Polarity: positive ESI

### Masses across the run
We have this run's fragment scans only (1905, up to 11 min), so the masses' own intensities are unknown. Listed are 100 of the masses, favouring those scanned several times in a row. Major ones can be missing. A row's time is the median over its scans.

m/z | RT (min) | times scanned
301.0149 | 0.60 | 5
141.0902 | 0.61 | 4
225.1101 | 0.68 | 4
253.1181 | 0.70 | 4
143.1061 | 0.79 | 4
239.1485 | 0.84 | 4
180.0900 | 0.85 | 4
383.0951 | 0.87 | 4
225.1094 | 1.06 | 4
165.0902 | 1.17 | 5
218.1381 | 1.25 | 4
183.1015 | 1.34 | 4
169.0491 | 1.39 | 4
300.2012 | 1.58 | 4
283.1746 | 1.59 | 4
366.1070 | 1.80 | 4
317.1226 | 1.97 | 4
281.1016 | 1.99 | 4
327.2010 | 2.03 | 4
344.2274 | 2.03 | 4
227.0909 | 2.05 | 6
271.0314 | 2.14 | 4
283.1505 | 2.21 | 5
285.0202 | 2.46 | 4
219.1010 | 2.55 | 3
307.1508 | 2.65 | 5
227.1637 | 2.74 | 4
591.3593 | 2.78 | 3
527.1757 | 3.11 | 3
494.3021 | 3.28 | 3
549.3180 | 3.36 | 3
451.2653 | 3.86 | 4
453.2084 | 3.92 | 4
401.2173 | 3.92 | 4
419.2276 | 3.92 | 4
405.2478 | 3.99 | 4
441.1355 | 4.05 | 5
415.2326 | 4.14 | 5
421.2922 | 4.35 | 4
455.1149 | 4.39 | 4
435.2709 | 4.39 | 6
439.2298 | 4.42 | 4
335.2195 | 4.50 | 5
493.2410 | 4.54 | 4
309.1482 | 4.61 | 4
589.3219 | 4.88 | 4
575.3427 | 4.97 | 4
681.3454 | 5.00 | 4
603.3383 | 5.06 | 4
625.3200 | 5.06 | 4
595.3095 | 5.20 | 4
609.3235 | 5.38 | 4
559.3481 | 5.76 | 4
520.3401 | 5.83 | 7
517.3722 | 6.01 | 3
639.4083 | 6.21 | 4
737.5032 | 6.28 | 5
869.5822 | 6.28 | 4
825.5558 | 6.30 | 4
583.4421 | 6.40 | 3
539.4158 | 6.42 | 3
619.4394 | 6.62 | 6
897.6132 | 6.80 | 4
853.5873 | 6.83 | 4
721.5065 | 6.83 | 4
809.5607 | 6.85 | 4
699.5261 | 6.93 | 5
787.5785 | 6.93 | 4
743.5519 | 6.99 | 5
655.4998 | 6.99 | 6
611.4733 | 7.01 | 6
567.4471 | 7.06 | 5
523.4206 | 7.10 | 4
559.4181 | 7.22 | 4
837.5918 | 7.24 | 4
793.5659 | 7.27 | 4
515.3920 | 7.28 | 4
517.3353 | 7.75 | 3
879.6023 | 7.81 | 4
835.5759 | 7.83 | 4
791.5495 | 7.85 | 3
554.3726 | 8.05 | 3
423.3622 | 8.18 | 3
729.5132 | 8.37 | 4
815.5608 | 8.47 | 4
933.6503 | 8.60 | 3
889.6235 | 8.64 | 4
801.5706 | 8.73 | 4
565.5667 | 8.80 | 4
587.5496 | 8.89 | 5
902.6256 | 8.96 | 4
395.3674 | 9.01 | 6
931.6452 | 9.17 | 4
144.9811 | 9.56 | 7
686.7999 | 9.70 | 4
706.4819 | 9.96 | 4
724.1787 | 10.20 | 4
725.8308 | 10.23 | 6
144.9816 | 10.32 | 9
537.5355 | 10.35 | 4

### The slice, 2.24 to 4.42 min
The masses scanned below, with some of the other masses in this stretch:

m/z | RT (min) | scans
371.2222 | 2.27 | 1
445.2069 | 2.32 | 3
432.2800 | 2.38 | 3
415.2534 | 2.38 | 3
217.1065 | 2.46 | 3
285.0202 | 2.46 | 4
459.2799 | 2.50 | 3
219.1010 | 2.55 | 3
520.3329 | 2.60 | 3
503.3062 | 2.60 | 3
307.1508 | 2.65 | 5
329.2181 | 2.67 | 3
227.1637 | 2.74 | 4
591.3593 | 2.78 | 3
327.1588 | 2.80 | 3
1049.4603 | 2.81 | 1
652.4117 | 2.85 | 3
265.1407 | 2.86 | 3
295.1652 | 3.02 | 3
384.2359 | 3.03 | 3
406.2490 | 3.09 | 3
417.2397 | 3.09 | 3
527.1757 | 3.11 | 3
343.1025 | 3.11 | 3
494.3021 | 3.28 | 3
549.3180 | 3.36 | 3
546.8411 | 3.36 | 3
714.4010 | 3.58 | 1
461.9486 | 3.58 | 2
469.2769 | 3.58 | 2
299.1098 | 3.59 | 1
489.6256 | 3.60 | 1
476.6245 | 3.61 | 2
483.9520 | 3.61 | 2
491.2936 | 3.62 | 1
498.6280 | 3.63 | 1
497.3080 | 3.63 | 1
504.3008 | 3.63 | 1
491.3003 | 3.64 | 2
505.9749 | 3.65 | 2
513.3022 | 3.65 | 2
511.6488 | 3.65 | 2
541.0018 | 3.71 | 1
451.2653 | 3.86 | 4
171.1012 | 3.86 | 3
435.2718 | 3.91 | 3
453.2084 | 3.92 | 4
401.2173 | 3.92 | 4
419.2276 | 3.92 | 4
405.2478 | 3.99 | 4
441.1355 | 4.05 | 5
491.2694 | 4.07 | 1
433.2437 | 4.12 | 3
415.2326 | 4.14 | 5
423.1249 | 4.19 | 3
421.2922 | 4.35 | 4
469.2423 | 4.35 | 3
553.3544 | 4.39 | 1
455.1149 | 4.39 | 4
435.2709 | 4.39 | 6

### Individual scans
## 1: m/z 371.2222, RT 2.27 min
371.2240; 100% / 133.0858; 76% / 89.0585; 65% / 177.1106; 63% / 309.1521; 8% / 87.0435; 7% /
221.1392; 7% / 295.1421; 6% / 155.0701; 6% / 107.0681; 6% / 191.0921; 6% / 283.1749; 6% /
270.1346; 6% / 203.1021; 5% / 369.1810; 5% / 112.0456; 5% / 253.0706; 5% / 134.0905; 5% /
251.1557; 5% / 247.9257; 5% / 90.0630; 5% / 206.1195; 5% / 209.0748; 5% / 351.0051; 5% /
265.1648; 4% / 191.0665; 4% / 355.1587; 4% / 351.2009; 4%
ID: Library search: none. No confident formula. Fragments with one fitting formula: 155.0701 C8H11O3+, 133.0858 C6H13O3+, 87.0435 C4H7O2+. Commonly read as 133.0858 (polyethylene glycol unit), though other structures fit.

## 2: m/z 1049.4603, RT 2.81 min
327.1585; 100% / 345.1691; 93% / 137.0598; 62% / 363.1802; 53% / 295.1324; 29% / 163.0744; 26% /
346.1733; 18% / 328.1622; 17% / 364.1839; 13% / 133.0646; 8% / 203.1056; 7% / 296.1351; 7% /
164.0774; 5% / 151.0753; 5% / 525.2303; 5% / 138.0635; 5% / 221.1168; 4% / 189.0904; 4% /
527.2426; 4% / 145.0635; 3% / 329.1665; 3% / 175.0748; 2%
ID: Best ion formula, uncertain: C52H73O22+.
Peak formulas, by exact mass:
- 133.0646 C9H9O+
- 137.0598 C8H9O2+
- 151.0753 C9H11O2+
- 163.0744 C10H11O2+
- 203.1056 C13H15O2+
- 221.1168 C13H17O3+
- 295.1324 C19H19O3+
- 327.1585 C20H23O4+
- 345.1691 C20H25O5+
- 363.1802 C20H27O6+

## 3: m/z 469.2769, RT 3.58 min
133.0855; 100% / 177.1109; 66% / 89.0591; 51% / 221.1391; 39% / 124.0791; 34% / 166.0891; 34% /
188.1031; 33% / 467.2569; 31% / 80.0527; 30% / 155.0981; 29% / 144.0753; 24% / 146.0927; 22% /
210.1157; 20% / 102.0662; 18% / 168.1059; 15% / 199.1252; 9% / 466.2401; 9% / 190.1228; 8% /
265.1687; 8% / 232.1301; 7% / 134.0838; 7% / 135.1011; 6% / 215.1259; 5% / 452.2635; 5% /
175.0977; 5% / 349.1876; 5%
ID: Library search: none. No confident formula. Fragments with one fitting formula: 135.1011 C6H15O3+, 133.0855 C6H13O3+, 89.0591 C4H9O2+. Commonly read as 133.0855 (polyethylene glycol unit), 89.0591 (polyethylene glycol unit), though other structures fit.

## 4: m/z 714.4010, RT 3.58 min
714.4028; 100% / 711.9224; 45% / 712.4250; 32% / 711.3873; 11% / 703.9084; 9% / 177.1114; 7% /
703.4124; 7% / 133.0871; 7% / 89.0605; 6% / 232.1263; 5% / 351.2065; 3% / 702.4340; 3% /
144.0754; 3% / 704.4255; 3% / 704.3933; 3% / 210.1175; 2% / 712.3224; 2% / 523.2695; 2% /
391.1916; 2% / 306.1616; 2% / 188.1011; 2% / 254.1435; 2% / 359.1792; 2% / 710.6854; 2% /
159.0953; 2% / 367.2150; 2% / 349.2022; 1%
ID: Best ion formula, uncertain: C34H61NNaO13+. Another ion of the same compound would help confirm this.

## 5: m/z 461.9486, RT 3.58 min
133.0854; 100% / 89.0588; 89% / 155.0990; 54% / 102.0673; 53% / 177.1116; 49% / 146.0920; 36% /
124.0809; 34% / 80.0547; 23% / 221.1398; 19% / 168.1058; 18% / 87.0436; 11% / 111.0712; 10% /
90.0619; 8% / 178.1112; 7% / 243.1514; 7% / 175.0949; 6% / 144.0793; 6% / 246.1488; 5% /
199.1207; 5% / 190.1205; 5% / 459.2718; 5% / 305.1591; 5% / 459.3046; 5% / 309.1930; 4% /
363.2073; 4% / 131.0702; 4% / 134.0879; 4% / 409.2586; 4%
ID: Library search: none. No confident formula. Fragments with one fitting formula: 146.0920 C5H12N3O2+, 133.0854 C6H13O3+, 89.0588 C4H9O2+, 87.0436 C4H7O2+. Commonly read as 133.0854 (polyethylene glycol unit), 89.0588 (polyethylene glycol unit), though other structures fit.

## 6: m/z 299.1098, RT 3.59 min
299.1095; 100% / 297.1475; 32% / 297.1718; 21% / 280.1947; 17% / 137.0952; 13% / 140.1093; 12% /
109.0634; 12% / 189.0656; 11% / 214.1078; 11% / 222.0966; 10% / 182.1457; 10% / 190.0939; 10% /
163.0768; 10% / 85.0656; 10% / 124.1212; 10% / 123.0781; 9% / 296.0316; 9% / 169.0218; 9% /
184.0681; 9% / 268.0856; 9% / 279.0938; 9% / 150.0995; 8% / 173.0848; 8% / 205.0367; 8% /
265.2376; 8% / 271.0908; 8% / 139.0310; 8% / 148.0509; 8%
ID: Best ion formula, uncertain: C12H20NaO7+. A better scan would help confirm this.

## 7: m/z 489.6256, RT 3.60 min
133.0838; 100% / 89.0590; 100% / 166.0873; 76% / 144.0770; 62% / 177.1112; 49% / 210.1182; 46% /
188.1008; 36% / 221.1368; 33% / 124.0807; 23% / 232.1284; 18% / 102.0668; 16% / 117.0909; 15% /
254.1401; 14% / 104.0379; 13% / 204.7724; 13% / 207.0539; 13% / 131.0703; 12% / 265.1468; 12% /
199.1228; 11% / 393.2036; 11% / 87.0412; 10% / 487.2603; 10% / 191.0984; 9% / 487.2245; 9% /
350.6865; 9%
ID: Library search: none. No confident formula. Fragments with one fitting formula: 131.0703 C6H11O3+, 117.0909 C6H13O2+, 89.0590 C4H9O2+. Commonly read as 89.0590 (polyethylene glycol unit), though other structures fit.

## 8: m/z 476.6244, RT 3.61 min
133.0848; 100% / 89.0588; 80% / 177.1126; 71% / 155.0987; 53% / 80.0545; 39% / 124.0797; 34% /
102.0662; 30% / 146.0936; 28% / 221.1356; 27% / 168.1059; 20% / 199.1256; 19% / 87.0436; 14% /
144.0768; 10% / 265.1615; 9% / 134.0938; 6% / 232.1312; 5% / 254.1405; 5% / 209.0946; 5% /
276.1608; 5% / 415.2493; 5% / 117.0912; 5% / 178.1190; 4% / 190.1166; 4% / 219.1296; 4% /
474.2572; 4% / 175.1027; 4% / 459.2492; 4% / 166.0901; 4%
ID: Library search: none. No confident formula. Fragments with one fitting formula: 89.0588 C4H9O2+, 87.0436 C4H7O2+. Commonly read as 89.0588 (polyethylene glycol unit), though other structures fit.

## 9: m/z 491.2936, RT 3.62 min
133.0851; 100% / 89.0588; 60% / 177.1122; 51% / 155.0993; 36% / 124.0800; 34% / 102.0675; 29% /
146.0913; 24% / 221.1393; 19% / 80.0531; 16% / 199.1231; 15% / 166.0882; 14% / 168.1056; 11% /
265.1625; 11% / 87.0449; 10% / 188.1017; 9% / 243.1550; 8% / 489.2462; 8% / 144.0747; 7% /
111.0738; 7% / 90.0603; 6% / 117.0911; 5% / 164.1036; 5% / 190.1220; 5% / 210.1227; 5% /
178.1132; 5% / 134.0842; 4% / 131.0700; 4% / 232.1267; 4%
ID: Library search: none. No confident formula. Fragments with one fitting formula: 146.0913 C5H12N3O2+, 117.0911 C6H13O2+, 89.0588 C4H9O2+. Commonly read as 89.0588 (polyethylene glycol unit), though other structures fit.

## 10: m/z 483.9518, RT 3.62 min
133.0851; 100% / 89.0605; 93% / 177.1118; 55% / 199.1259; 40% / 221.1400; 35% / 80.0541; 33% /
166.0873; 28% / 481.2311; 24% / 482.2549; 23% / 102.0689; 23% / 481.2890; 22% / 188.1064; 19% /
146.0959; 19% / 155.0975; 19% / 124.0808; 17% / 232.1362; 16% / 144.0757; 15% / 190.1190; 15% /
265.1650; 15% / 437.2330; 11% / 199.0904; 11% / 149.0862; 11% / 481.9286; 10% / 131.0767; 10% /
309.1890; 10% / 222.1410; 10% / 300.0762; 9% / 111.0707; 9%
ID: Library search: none. No confident formula. Fragments with one fitting formula: 146.0959 C10H12N+, 144.0757 C5H10N3O2+.

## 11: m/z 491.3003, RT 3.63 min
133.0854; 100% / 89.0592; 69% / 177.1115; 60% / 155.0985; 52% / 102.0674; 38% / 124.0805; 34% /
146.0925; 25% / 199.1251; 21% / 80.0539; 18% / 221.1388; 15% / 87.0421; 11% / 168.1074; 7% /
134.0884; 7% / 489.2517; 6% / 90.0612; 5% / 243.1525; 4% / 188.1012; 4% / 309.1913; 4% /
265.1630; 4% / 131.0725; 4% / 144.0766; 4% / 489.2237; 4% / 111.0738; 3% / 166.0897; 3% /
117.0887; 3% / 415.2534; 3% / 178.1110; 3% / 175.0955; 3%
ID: Best ion formula, uncertain: C28H43O7+. A better scan would help confirm this.
Peak formulas, by exact mass:
- 265.1630 C12H25O6+

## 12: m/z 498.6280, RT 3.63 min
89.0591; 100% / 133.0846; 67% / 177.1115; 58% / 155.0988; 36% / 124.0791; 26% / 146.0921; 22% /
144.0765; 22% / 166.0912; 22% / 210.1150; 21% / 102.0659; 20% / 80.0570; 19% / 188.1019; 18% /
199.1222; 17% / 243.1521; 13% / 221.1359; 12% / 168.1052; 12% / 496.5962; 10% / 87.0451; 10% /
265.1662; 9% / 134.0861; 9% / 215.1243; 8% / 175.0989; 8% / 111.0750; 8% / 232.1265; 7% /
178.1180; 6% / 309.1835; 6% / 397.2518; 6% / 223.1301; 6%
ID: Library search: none. No confident formula. Fragments with one fitting formula: 146.0921 C5H12N3O2+, 144.0765 C5H10N3O2+, 102.0659 C3H8N3O+, 89.0591 C4H9O2+. Commonly read as 89.0591 (polyethylene glycol unit), though other structures fit.

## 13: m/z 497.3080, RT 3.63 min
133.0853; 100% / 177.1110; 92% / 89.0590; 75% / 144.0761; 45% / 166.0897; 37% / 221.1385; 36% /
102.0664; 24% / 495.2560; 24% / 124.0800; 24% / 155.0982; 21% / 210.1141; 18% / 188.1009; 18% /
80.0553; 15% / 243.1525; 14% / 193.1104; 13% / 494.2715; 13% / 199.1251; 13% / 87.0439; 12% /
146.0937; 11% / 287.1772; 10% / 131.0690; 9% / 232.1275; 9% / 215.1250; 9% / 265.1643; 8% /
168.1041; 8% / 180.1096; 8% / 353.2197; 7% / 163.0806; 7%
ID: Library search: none. No confident formula. Fragments with one fitting formula: 144.0761 C5H10N3O2+, 133.0853 C6H13O3+, 89.0590 C4H9O2+, 87.0439 C4H7O2+. Commonly read as 133.0853 (polyethylene glycol unit), 89.0590 (polyethylene glycol unit), though other structures fit.

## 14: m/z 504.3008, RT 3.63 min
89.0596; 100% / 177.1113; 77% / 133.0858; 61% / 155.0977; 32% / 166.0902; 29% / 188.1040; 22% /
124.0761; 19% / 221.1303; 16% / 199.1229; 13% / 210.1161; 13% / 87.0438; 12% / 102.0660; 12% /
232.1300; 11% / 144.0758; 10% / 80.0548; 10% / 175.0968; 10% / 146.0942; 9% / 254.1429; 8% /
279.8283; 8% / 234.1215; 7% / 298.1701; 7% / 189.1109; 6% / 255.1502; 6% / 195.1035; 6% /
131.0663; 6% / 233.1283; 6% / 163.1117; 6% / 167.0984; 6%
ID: Best ion formula, uncertain: C21H46NO12+. A better scan would help confirm this.
Peak formulas, by exact mass:
- 87.0438 C4H7O2+
- 89.0596 C4H9O2+
- 124.0761 C7H10NO+
- 133.0858 C6H13O3+
- 163.1117 C11H15O+
- 175.0968 C8H15O4+
- 177.1113 C8H17O4+
- 189.1109 C9H17O4+

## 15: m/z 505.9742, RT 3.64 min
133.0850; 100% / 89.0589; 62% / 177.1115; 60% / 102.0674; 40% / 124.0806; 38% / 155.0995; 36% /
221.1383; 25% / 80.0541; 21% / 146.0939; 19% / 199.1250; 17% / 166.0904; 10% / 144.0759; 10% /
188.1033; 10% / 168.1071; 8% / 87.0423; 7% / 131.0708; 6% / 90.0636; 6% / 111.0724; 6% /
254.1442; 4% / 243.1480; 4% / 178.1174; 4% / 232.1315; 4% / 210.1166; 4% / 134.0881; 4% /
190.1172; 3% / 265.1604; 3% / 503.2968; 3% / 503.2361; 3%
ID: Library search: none. No confident formula. Fragments with one fitting formula: 144.0759 C5H10N3O2+, 89.0589 C4H9O2+. Commonly read as 89.0589 (polyethylene glycol unit), though other structures fit.

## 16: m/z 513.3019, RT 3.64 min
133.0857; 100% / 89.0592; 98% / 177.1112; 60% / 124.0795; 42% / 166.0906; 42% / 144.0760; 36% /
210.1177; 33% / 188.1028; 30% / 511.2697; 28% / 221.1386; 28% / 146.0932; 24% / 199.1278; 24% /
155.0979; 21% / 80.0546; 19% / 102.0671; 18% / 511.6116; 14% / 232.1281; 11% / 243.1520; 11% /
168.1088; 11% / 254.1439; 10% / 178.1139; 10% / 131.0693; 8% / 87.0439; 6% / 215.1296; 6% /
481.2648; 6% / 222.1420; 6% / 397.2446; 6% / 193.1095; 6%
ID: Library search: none. No confident formula. Fragments with one fitting formula: 144.0760 C5H10N3O2+, 133.0857 C6H13O3+, 89.0592 C4H9O2+, 87.0439 C4H7O2+. Commonly read as 133.0857 (polyethylene glycol unit), 89.0592 (polyethylene glycol unit), though other structures fit.

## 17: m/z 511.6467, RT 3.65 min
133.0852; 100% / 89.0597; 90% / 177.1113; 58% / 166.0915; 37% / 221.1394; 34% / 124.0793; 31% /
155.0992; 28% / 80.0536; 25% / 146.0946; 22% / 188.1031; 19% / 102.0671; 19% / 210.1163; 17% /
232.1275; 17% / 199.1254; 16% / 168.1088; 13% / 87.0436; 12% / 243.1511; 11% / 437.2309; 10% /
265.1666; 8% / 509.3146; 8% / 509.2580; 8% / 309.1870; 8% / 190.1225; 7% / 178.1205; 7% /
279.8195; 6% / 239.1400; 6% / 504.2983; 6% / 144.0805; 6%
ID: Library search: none. No confident formula. Fragments with one fitting formula: 144.0805 C10H10N+, 89.0597 C4H9O2+, 87.0436 C4H7O2+. Commonly read as 89.0597 (polyethylene glycol unit), though other structures fit.

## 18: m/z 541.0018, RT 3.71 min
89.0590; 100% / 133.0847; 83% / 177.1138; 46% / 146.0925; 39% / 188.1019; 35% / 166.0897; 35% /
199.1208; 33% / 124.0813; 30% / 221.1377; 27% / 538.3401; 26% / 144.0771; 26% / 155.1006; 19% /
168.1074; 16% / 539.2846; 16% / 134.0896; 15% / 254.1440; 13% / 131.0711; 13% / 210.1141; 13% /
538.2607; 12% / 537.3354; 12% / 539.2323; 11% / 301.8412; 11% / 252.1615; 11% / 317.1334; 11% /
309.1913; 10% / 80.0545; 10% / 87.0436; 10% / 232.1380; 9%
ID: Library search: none. No confident formula. Fragments with one fitting formula: 89.0590 C4H9O2+, 87.0436 C4H7O2+. Commonly read as 89.0590 (polyethylene glycol unit), though other structures fit.

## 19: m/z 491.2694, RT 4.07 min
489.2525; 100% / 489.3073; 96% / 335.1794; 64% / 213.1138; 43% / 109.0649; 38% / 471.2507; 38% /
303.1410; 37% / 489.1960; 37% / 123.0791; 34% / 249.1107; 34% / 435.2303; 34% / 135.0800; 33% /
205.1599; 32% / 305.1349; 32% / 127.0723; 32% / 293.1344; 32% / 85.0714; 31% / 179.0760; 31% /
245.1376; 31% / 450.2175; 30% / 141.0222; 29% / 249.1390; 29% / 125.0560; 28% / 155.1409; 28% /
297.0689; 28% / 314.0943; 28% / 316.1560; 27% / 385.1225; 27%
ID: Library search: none. No confident formula. Fragments with one fitting formula: 135.0800 C9H11O+, 109.0649 C7H9O+.

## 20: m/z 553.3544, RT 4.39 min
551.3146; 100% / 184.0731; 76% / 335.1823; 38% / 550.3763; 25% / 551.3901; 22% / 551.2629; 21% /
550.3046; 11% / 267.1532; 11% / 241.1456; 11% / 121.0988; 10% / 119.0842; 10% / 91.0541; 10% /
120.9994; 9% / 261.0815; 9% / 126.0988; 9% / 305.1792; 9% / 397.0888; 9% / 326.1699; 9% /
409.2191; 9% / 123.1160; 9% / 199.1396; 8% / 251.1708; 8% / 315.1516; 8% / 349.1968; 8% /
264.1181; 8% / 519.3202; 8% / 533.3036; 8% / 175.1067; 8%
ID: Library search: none. No confident formula. Fragments with one fitting formula: 123.1160 C9H15+, 91.0541 C7H7+.

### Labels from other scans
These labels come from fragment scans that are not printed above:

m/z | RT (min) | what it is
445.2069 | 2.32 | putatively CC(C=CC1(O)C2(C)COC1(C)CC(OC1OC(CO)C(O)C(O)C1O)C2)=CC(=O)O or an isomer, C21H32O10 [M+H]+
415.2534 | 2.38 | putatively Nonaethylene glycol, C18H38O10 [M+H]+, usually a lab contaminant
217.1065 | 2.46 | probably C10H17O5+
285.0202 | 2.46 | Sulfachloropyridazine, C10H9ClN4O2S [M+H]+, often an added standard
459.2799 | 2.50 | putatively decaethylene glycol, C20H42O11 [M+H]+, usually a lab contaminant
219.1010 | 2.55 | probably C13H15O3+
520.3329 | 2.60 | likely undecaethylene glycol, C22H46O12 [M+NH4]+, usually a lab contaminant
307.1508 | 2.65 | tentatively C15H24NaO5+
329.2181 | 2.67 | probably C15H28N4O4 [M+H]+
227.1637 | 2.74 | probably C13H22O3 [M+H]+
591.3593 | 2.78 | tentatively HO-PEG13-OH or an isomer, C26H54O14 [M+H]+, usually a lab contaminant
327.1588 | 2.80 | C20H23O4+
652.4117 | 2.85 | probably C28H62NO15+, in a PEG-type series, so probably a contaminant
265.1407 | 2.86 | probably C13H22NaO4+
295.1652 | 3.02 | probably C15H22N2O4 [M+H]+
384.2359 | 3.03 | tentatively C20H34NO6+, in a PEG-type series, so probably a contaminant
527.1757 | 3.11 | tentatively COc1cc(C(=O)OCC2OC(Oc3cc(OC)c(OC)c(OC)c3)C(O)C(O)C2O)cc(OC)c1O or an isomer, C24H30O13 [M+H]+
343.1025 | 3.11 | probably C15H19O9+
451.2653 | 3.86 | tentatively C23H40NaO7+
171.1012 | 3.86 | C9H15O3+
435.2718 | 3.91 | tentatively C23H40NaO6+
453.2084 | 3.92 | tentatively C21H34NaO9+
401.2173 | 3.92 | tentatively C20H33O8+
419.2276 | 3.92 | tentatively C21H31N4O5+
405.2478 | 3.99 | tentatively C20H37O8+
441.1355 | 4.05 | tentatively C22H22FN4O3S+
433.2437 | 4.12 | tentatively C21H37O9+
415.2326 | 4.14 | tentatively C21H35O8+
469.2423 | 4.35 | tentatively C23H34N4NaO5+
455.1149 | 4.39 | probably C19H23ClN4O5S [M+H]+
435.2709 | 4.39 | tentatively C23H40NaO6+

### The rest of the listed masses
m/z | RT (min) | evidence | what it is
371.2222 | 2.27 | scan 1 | unknown
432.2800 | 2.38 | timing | probably [M+NH4]+ of the molecule that gives 415.2534 (putatively Nonaethylene glycol), usually a lab contaminant
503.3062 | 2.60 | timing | probably [M+H]+ of the molecule that gives 520.3329 (likely undecaethylene glycol), usually a lab contaminant
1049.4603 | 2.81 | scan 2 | tentatively C52H73O22+
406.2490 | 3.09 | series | probably a PEG-type polymer or detergent, in a series 44.026 Da apart in neutral mass
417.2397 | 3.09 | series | probably a PEG-type polymer or detergent, in a series 44.026 Da apart in neutral mass
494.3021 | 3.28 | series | probably a PEG-type polymer or detergent, in a series 44.026 Da apart in neutral mass
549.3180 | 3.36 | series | probably a PEG-type polymer or detergent, in a series 44.026 Da apart in neutral mass
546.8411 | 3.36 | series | probably a PEG-type polymer or detergent, in a series 44.026 Da apart in neutral mass
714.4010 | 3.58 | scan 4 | tentatively C34H61NNaO13+, in a PEG-type series, so probably a contaminant
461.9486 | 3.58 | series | probably a PEG-type polymer or detergent, in a series 44.026 Da apart in neutral mass
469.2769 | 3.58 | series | probably a PEG-type polymer or detergent, in a series 44.026 Da apart in neutral mass
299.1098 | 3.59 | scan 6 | tentatively C12H20NaO7+
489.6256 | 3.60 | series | probably a PEG-type polymer or detergent, in a series 44.026 Da apart in neutral mass
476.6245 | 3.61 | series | probably a PEG-type polymer or detergent, in a series 44.026 Da apart in neutral mass
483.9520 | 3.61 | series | probably a PEG-type polymer or detergent, in a series 44.026 Da apart in neutral mass
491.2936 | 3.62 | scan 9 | unknown
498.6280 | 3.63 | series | probably a PEG-type polymer or detergent, in a series 44.026 Da apart in neutral mass
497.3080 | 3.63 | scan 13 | unknown
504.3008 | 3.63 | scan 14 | tentatively C21H46NO12+, in a PEG-type series, so probably a contaminant
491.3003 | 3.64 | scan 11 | tentatively C28H43O7+, in a PEG-type series, so probably a contaminant
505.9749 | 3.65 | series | probably a PEG-type polymer or detergent, in a series 44.026 Da apart in neutral mass
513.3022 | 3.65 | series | probably a PEG-type polymer or detergent, in a series 44.026 Da apart in neutral mass
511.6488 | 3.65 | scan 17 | unknown
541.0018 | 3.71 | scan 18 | unknown
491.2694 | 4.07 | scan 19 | unknown
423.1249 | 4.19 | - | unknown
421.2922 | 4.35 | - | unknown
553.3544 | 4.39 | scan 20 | unknown

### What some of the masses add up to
- At 2.38 min, 2 masses probably come from one molecule, putatively Nonaethylene glycol (C18H38O10), usually a lab contaminant: 415.2534 [M+H]+ and 432.2800 [M+NH4]+.
- At 2.60 min, 2 masses probably come from one molecule, likely undecaethylene glycol (C22H46O12), usually a lab contaminant: 520.3329 [M+NH4]+ and 503.3062 [M+H]+.